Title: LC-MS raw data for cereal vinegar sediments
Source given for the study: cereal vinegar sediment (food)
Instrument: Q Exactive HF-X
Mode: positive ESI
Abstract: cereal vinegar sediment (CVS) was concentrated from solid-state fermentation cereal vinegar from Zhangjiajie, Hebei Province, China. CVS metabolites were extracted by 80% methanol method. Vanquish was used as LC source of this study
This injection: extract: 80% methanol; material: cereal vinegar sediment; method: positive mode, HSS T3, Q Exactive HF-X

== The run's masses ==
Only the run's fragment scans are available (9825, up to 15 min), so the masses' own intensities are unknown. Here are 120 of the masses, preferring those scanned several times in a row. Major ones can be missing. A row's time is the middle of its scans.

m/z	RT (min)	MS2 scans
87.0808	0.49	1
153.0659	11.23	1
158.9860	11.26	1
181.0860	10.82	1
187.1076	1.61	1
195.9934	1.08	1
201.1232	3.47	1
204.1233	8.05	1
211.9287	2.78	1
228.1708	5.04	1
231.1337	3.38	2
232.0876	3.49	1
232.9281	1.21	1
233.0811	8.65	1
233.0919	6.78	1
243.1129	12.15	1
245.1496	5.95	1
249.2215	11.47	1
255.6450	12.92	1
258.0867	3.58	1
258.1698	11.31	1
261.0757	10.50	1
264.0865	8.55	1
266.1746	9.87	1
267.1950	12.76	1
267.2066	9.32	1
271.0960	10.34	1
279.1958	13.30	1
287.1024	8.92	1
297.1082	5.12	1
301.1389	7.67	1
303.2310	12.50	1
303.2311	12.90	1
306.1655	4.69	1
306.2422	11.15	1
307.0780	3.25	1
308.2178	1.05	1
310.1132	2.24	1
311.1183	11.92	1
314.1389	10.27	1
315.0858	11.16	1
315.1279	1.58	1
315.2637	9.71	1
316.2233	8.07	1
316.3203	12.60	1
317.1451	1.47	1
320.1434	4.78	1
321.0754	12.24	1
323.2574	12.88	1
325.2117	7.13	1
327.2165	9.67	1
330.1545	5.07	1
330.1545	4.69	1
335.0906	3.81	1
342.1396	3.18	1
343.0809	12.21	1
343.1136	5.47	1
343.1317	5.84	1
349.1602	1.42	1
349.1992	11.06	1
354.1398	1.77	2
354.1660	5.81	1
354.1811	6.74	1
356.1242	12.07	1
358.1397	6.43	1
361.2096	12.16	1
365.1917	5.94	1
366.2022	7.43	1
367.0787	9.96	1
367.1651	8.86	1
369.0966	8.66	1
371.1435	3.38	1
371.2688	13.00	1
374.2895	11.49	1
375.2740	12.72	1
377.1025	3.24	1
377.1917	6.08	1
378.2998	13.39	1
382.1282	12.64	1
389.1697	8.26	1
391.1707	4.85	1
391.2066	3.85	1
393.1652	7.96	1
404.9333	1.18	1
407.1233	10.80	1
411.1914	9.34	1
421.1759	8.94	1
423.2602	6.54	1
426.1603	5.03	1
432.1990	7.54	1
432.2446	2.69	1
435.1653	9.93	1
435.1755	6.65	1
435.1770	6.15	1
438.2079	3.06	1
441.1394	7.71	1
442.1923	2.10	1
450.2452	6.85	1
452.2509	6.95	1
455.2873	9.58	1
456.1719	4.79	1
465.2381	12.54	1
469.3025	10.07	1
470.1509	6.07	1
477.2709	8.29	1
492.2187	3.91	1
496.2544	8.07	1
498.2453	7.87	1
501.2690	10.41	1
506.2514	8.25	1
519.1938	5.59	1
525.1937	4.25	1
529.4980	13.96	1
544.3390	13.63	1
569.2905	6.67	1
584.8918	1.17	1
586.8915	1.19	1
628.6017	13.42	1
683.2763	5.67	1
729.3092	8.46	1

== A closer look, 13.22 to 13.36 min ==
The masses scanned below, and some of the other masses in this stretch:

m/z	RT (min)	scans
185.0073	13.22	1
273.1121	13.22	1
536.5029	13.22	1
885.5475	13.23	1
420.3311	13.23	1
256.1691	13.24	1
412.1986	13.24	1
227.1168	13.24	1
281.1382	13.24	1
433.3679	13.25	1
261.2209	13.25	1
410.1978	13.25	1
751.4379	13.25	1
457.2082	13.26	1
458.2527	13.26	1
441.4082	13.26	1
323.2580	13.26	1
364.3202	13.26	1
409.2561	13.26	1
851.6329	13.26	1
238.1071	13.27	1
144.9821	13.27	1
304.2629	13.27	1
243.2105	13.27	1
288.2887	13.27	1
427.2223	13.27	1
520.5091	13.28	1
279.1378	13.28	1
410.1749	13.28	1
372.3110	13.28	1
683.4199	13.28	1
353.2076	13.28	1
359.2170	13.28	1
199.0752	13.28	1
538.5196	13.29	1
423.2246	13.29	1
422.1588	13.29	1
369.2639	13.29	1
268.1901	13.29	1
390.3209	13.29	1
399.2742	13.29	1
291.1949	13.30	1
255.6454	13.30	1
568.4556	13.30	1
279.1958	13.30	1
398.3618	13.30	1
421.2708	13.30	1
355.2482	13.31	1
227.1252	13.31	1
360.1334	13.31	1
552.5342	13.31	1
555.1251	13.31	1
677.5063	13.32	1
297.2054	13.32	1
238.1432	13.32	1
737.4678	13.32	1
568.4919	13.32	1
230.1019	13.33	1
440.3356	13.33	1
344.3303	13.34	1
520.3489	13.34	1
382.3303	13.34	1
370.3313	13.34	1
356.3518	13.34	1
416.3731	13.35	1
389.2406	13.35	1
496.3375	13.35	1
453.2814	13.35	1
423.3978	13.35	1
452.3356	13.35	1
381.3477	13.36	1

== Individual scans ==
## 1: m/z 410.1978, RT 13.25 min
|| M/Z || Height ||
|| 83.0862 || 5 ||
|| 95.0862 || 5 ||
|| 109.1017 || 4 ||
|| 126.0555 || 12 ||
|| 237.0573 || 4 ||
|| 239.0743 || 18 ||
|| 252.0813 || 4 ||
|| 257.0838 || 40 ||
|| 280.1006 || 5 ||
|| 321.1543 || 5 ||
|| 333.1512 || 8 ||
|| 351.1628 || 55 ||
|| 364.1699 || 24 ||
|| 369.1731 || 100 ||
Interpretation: Small ions: 126.0555 C6H8NO2+, 95.0862 C7H11+.

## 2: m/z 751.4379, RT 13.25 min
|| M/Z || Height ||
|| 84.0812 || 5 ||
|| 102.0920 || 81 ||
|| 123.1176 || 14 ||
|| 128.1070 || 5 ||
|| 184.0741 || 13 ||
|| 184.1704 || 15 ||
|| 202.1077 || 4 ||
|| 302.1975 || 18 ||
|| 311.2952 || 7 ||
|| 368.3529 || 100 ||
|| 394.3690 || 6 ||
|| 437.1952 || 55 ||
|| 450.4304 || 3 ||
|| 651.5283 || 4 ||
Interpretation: Candidate ion formulas, none certain: C39H63N2O12+, score 0.14. Small ions: 123.1176 C9H15+, 102.0920 C5H12NO+, 84.0812 C5H10N+.

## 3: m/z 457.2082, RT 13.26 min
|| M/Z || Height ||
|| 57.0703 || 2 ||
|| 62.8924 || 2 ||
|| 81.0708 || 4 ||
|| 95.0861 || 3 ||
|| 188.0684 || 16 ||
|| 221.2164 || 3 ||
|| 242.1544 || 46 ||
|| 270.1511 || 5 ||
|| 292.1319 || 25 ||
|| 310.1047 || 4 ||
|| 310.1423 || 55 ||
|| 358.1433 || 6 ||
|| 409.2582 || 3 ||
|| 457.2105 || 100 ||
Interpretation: Candidate ion formulas, none certain: C23H29N4O6+, score 0.56. The first would be C23H28N4O6 as [M+H]+. Under C23H29N4O6+: fragments: 310.1047 C13H16N3O6+, 270.1511 C17H20NO2+, 242.1544 C16H20NO+, 188.0684 C6H10N3O4+, 95.0861 C7H11+, 81.0708 C6H9+.

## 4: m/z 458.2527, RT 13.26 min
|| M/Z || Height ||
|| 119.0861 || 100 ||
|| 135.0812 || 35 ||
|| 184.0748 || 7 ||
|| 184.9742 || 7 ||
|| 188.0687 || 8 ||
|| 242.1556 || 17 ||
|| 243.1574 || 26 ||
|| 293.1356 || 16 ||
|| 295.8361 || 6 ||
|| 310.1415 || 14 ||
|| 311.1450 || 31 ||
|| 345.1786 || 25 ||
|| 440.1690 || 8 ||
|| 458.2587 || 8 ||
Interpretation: Small ions: 135.0812 C9H11O+, 119.0861 C9H11+.

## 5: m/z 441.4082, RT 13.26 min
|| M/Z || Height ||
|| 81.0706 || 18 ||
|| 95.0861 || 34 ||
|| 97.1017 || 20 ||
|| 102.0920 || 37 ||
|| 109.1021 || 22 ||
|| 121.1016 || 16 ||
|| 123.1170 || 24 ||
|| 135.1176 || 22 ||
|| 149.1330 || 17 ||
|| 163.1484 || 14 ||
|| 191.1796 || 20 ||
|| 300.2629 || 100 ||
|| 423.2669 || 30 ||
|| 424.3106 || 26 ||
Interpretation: Small ions: 163.1484 C12H19+, 149.1330 C11H17+, 135.1176 C10H15+, 123.1170 C9H15+, 121.1016 C9H13+, 109.1021 C8H13+, 102.0920 C5H12NO+, 97.1017 C7H13+, 95.0861 C7H11+, 81.0706 C6H9+.

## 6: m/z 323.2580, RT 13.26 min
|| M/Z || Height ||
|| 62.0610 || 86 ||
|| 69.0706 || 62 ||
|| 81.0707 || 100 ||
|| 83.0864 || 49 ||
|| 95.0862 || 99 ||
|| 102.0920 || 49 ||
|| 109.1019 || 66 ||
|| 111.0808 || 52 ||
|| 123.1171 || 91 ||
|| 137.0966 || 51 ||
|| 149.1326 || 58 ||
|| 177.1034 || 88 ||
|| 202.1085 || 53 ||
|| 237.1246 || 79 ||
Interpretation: Ion formula C20H35O3+; adduct and structure open. Confidence 0.98.
Assigned peaks:
69.0706 = C5H9+
81.0707 = C6H9+
83.0864 = C6H11+
95.0862 = C7H11+
109.1019 = C8H13+
111.0808 = C7H11O+
123.1171 = C9H15+
137.0966 = C9H13O+
149.1326 = C11H17+

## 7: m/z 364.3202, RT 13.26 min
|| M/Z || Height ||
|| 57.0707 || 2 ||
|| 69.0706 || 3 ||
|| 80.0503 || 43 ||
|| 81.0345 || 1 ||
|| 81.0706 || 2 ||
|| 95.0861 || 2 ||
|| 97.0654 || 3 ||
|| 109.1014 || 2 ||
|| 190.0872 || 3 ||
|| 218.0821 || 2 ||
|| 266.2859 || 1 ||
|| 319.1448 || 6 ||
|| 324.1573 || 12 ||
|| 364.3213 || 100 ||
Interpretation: Best ion formula, uncertain: C23H42NO2+. Confidence 0.67.
Assigned peaks:
57.0707 = C4H9+
69.0706 = C5H9+
80.0503 = C5H6N+
81.0706 = C6H9+
95.0861 = C7H11+
97.0654 = C6H9O+
364.3213 = C23H42NO2+ (precursor)

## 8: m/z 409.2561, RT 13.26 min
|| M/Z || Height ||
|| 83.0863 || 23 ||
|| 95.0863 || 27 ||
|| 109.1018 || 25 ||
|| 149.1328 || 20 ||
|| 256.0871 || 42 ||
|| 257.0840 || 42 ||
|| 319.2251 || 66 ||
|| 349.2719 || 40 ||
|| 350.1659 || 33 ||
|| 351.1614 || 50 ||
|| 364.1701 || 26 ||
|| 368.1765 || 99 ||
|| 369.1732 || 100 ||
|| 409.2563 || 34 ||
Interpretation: Small ions: 149.1328 C11H17+, 109.1018 C8H13+, 95.0863 C7H11+, 83.0863 C6H11+.

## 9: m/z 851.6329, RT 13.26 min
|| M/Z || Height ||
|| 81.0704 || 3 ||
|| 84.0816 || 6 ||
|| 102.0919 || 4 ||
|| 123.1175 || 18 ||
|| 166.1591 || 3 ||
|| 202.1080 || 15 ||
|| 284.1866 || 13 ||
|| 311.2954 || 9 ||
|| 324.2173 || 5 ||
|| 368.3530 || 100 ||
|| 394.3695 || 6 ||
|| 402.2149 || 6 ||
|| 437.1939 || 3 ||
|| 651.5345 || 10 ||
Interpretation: Small ions: 123.1175 C9H15+, 84.0816 C5H10N+.

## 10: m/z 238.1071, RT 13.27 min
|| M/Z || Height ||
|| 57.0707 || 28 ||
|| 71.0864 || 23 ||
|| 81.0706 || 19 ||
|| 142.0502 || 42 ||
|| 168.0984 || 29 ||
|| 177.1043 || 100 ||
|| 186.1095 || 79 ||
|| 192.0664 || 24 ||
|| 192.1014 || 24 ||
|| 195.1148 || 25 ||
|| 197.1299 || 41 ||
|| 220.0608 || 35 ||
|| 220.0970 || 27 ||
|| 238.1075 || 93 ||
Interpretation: Likely formula C12H15NO4 ([M+H]+, ion C12H16NO4+).

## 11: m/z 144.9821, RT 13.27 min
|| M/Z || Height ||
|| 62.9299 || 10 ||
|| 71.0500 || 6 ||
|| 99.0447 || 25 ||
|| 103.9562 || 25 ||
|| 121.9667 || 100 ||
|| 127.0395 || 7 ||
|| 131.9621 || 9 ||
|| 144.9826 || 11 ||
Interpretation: Likely inorganic or metal-containing ion. Confidence 0.80.

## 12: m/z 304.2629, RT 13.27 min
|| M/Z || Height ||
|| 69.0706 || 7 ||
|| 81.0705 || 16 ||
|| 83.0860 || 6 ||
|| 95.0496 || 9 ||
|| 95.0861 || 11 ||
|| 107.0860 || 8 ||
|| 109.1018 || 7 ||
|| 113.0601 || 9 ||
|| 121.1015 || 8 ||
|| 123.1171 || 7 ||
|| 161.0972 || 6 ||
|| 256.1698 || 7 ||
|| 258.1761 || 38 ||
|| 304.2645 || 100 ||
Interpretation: Best ion formula, uncertain: C20H34NO+. Confidence 0.66.
Assigned peaks:
69.0706 = C5H9+
81.0705 = C6H9+
83.0860 = C6H11+
95.0496 = C6H7O+
95.0861 = C7H11+
107.0860 = C8H11+
109.1018 = C8H13+
121.1015 = C9H13+
123.1171 = C9H15+
161.0972 = C11H13O+
304.2645 = C20H34NO+ (precursor)

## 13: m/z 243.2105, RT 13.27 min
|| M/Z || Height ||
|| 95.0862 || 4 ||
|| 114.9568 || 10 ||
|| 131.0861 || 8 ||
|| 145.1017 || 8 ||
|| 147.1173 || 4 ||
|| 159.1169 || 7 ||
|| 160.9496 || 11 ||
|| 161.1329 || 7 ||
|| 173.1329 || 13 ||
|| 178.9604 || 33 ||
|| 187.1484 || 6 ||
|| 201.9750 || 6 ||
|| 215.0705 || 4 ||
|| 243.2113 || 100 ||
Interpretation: Best ion formula, uncertain: C18H27+. This ion alone may not settle the call.

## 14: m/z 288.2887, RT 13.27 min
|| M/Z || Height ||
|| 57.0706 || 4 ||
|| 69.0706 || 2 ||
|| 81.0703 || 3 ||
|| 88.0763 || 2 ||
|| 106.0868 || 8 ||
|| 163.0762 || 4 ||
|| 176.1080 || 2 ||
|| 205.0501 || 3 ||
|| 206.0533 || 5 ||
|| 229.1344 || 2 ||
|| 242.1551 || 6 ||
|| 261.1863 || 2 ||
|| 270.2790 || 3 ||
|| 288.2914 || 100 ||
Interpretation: Best ion formula, uncertain: C17H38NO2+. A better scan would help confirm this.

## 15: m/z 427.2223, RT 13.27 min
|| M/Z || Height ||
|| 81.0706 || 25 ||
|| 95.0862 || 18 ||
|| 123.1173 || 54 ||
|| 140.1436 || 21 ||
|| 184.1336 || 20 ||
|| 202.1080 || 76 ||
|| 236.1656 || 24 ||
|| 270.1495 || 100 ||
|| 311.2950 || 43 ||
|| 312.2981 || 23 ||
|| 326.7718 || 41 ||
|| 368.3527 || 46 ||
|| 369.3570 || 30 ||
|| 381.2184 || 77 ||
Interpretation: Likely formula C24H30N2O5 ([M+H]+, ion C24H31N2O5+). Confidence 0.83.
Assigned peaks:
81.0706 = C6H9+
95.0862 = C7H11+
123.1173 = C9H15+
140.1436 = C9H18N+
184.1336 = C10H18NO2+
202.1080 = C9H16NO4+
236.1656 = C14H22NO2+
270.1495 = C17H20NO2+
381.2184 = C23H29N2O3+

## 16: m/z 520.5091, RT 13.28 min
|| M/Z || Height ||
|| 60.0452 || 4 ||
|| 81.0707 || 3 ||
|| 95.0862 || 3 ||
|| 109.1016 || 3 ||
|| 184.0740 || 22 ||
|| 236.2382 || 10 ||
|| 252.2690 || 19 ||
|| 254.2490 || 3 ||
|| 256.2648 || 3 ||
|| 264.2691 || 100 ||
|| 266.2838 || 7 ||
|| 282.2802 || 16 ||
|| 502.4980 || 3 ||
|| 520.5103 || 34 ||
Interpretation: Ion formula C34H66NO2+; adduct and structure open. Confidence 1.00.
Assigned peaks:
60.0452 = C2H6NO+
236.2382 = C16H30N+
252.2690 = C17H34N+
264.2691 = C18H34N+
282.2802 = C18H36NO+
520.5103 = C34H66NO2+ (precursor)

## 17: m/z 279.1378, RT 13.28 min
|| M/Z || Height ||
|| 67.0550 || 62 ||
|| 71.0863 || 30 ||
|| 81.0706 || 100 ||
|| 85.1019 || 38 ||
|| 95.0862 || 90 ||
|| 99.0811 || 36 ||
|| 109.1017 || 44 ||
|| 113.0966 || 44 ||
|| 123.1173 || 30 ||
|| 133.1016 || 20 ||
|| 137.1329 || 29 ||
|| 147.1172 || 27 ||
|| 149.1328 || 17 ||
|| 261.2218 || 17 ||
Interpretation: Ion formula C19H19O2+; adduct and structure open. Confidence 0.98.
Assigned peaks:
67.0550 = C5H7+
71.0863 = C5H11+
81.0706 = C6H9+
95.0862 = C7H11+
99.0811 = C6H11O+
109.1017 = C8H13+
113.0966 = C7H13O+
133.1016 = C10H13+
147.1172 = C11H15+

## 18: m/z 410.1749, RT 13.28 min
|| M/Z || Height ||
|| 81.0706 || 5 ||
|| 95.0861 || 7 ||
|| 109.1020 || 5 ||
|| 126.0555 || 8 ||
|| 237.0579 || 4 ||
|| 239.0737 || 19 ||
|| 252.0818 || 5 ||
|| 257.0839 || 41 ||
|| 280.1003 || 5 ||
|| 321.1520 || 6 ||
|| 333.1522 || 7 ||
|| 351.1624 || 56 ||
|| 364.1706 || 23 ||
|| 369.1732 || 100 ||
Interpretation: Candidate ion formulas, none certain: C27H24NO3+, score 0.74; C19H28N3O5S+, score 0.26. The first would be C27H23NO3 as [M+H]+. Under C27H24NO3+: fragments: 364.1706 C26H22NO+, 252.0818 C19H10N+, 126.0555 C6H8NO2+, 109.1020 C8H13+, 95.0861 C7H11+, 81.0706 C6H9+. Mass differences fit CH2O2 to 364.1706.

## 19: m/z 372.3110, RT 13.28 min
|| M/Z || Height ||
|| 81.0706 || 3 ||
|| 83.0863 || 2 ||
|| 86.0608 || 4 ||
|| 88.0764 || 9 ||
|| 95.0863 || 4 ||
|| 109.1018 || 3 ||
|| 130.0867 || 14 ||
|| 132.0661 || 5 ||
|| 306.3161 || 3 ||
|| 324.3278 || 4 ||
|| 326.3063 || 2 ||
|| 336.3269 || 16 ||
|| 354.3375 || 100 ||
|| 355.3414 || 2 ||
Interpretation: Ion formula C21H42NO4+; adduct and structure open. Some main peaks are unassigned, so the spectrum may be mixed.

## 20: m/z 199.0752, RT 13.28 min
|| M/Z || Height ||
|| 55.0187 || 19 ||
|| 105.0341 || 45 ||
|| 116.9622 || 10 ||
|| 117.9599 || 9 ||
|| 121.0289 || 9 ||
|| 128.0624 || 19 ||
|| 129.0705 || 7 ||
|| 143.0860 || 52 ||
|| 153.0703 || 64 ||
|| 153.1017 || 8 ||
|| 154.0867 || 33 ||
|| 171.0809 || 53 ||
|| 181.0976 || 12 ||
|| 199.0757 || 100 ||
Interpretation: Ion formula C13H11O2+; adduct and structure open. Confidence 1.00.
Assigned peaks:
55.0187 = C3H3O+
105.0341 = C7H5O+
121.0289 = C7H5O2+
128.0624 = C10H8+•
129.0705 = C10H9+
143.0860 = C11H11+
153.0703 = C12H9+
171.0809 = C12H11O+
199.0757 = C13H11O2+ (precursor)

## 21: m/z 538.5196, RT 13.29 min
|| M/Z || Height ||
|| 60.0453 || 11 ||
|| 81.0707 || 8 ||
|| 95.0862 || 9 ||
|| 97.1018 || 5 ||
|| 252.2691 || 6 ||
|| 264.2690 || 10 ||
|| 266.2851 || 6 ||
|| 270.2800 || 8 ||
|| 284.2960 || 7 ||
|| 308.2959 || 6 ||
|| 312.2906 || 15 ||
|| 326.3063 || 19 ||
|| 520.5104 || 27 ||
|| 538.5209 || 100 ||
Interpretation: Level 3: Cer 18:1;O2/16:0 | C34H67NO3 | [M+H]+.
Assigned peaks:
60.0453 = C2H6NO+
81.0707 = C6H9+
95.0862 = C7H11+
97.1018 = C7H13+
252.2691 = C17H34N+
264.2690 = C18H34N+
266.2851 = C18H36N+
270.2800 = C17H36NO+
284.2960 = C18H38NO+
308.2959 = C20H38NO+
312.2906 = C19H38NO2+
326.3063 = C20H40NO2+
520.5104 = C34H66NO2+
538.5209 = C34H68NO3+ (precursor)

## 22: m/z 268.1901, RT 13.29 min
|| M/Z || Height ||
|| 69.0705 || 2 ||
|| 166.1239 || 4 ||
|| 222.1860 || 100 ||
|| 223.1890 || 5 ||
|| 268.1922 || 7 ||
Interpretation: Likely formula C15H25NO3 ([M+H]+, ion C15H26NO3+). Confidence 0.79.
Assigned peaks:
222.1860 = C14H24NO+
268.1922 = C15H26NO3+ (precursor)

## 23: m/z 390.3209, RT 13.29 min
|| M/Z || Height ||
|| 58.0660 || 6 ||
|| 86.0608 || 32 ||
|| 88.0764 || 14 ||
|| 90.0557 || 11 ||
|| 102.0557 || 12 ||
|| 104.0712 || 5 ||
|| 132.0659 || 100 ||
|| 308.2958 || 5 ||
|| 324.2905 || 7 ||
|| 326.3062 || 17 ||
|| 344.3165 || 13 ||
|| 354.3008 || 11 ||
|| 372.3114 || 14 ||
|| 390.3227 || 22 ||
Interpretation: Likely formula C21H43NO5 ([M+H]+, ion C21H44NO5+). Confidence 0.99.
Assigned peaks:
58.0660 = C3H8N+
86.0608 = C4H8NO+
88.0764 = C4H10NO+
90.0557 = C3H8NO2+
102.0557 = C4H8NO2+
104.0712 = C4H10NO2+
132.0659 = C5H10NO3+
308.2958 = C20H38NO+
324.2905 = C20H38NO2+
326.3062 = C20H40NO2+
344.3165 = C20H42NO3+
354.3008 = C21H40NO3+
372.3114 = C21H42NO4+
390.3227 = C21H44NO5+ (precursor)
Possible structures for C21H43NO5 [M+H]+ (probability):
CCCCCCCCCCCCCCC(O)C(O)C(CO)NC(C)C(=O)O (in silico) 18%
none of these 82%

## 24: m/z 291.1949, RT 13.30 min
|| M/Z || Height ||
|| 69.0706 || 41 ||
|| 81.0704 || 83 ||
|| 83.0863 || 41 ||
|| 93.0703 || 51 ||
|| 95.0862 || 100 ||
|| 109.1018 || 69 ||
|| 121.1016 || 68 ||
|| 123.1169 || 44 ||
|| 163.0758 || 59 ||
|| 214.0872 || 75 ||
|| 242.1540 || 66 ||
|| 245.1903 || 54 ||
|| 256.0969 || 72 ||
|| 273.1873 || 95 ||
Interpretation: Ion formula C18H27O3+; adduct and structure open. Confidence 0.99.
Assigned peaks:
69.0706 = C5H9+
81.0704 = C6H9+
83.0863 = C6H11+
93.0703 = C7H9+
95.0862 = C7H11+
109.1018 = C8H13+
121.1016 = C9H13+
123.1169 = C9H15+
163.0758 = C10H11O2+
245.1903 = C17H25O+

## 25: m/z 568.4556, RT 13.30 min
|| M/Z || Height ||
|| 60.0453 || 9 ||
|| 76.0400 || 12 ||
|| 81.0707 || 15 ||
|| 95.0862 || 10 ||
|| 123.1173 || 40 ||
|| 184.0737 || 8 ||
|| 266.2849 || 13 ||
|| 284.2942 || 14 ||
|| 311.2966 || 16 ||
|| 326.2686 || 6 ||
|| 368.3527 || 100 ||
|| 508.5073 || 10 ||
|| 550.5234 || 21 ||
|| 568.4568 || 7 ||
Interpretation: Candidate ion formulas, none certain: C33H62NO6+, score 0.32. Small ions: 123.1173 C9H15+, 95.0862 C7H11+, 81.0707 C6H9+, 76.0400 C2H6NO2+, 60.0453 C2H6NO+.

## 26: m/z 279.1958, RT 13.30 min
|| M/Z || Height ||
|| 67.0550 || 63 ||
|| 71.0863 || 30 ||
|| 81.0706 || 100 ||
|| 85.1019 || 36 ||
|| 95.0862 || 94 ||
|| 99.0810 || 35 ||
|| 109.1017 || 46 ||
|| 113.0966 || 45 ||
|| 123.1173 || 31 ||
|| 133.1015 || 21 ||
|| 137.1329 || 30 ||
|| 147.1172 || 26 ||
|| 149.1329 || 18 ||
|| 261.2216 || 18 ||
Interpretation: Ion formula C17H27O3+; adduct and structure open. Confidence 0.98.
Assigned peaks:
67.0550 = C5H7+
71.0863 = C5H11+
81.0706 = C6H9+
85.1019 = C6H13+
95.0862 = C7H11+
99.0810 = C6H11O+
109.1017 = C8H13+
113.0966 = C7H13O+
123.1173 = C9H15+
133.1015 = C10H13+
137.1329 = C10H17+
147.1172 = C11H15+
149.1329 = C11H17+

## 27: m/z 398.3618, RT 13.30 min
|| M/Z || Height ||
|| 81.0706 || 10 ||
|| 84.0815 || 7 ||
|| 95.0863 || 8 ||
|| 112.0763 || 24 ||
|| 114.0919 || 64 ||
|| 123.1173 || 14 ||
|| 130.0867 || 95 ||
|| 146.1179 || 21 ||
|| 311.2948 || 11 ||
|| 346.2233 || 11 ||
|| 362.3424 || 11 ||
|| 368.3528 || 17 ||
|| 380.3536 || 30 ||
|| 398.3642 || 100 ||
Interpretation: Ion formula C24H48NO3+; adduct and structure open. Confidence 0.99.
Assigned peaks:
81.0706 = C6H9+
84.0815 = C5H10N+
95.0863 = C7H11+
112.0763 = C6H10NO+
114.0919 = C6H12NO+
123.1173 = C9H15+
130.0867 = C6H12NO2+
146.1179 = C7H16NO2+
311.2948 = C20H39O2+
362.3424 = C24H44NO+
368.3528 = C23H46NO2+
380.3536 = C24H46NO2+
398.3642 = C24H48NO3+ (precursor)

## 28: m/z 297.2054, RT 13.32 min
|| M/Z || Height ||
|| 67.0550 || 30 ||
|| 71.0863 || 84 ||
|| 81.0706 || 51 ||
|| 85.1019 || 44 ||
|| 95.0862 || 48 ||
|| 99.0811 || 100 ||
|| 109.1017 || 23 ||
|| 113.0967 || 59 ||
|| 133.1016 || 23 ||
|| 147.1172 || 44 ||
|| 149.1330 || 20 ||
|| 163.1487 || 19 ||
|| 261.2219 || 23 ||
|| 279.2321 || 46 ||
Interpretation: Best ion formula, uncertain: C17H29O4+. Confidence 0.82.
Assigned peaks:
67.0550 = C5H7+
71.0863 = C5H11+
81.0706 = C6H9+
85.1019 = C6H13+
95.0862 = C7H11+
99.0811 = C6H11O+
109.1017 = C8H13+
113.0967 = C7H13O+
133.1016 = C10H13+
147.1172 = C11H15+
149.1330 = C11H17+
163.1487 = C12H19+

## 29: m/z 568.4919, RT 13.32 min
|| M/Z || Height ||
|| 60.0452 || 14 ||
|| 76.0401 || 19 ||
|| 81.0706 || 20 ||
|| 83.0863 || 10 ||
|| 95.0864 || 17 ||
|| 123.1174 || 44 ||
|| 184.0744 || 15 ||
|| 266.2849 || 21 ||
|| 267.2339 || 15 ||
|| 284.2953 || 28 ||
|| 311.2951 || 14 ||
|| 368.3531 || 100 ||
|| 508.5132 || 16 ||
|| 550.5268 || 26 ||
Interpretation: Likely formula C34H65NO5 ([M+H]+, ion C34H66NO5+). Confidence 0.92.
Assigned peaks:
60.0452 = C2H6NO+
76.0401 = C2H6NO2+
81.0706 = C6H9+
83.0863 = C6H11+
95.0864 = C7H11+
123.1174 = C9H15+
266.2849 = C18H36N+
267.2339 = C17H31O2+
284.2953 = C18H38NO+
311.2951 = C20H39O2+
368.3531 = C23H46NO2+
Possible structures for C34H65NO5 [M+H]+ (probability):
CC(C)CCCCCCCCCCCC(=O)OC(CCCCCCCCCCCC(C)C)CC(=O)NCC(=O)O 11%
none of these 89%

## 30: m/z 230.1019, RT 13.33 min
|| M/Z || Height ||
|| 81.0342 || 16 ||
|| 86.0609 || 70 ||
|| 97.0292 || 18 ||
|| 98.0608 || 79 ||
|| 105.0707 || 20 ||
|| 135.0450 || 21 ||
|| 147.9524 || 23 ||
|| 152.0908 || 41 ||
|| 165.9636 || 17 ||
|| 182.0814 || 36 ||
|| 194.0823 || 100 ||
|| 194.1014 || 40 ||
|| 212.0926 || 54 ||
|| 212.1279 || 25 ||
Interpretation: Ion formula C10H16NO5+; adduct and structure open. Confidence 0.99.
Assigned peaks:
81.0342 = C5H5O+
86.0609 = C4H8NO+
97.0292 = C5H5O2+
98.0608 = C5H8NO+
105.0707 = C8H9+
135.0450 = C8H7O2+
182.0814 = C9H12NO3+
194.0823 = C10H12NO3+
212.0926 = C10H14NO4+

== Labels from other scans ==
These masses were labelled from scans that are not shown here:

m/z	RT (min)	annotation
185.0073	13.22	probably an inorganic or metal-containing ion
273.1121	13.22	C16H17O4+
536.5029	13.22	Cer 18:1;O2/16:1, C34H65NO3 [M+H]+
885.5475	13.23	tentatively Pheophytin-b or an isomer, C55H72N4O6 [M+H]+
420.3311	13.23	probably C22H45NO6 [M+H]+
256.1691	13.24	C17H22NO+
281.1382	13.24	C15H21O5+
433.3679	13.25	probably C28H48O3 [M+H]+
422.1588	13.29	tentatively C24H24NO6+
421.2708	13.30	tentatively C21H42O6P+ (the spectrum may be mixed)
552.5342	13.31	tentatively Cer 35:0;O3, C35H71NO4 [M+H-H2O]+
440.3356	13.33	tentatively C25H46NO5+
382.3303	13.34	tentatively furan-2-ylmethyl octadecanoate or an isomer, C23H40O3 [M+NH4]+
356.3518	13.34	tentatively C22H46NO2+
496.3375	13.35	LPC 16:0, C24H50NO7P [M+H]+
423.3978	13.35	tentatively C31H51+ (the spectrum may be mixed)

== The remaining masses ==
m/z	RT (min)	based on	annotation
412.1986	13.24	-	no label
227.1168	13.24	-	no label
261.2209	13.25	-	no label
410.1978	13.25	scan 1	no label
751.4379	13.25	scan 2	no label
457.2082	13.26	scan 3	no label
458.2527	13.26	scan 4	no label
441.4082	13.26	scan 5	no label
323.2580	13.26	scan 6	C20H35O3+
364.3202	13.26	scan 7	tentatively C23H42NO2+
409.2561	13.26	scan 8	no label
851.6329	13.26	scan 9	no label
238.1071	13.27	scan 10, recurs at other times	probably C12H15NO4 [M+H]+ (perhaps background, or a peak's tail)
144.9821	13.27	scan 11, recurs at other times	probably an inorganic or metal-containing ion (perhaps background, or a peak's tail)
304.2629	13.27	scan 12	tentatively C20H34NO+
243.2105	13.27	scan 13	tentatively C18H27+
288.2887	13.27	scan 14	tentatively C17H38NO2+
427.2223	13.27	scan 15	probably C24H30N2O5 [M+H]+
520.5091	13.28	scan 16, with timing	probably [M+H-H2O]+ of the molecule that gives 538.5196 (Cer 18:1;O2/16:0)
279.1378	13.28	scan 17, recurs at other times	C19H19O2+ (perhaps background, or a peak's tail)
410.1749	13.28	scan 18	no label
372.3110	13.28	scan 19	probably C21H42NO4+ (the spectrum may be mixed)
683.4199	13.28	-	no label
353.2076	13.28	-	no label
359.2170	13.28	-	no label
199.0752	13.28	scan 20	C13H11O2+
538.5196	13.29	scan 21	Cer 18:1;O2/16:0, C34H67NO3 [M+H]+
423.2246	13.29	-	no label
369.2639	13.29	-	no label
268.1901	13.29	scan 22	probably C15H25NO3 [M+H]+
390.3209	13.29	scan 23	probably C21H43NO5 [M+H]+
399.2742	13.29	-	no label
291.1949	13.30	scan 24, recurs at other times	C18H27O3+ (perhaps background, or a peak's tail)
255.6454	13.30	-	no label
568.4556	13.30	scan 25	no label
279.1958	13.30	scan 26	C17H27O3+
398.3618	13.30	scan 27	C24H48NO3+
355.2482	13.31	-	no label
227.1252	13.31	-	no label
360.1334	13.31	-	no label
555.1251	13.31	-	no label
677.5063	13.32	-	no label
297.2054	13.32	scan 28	tentatively C17H29O4+
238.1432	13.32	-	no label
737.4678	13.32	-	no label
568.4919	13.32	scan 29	probably C34H65NO5 [M+H]+
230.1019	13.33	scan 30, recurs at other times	C10H16NO5+ (perhaps background, or a peak's tail)
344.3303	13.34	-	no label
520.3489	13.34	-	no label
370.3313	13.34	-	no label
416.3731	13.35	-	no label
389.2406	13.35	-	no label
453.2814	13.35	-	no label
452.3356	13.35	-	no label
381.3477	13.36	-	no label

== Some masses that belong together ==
- At 13.29 min, 2 masses probably come from one molecule, Cer 18:1;O2/16:0 (C34H67NO3): 538.5196 [M+H]+ and 520.5091 [M+H-H2O]+.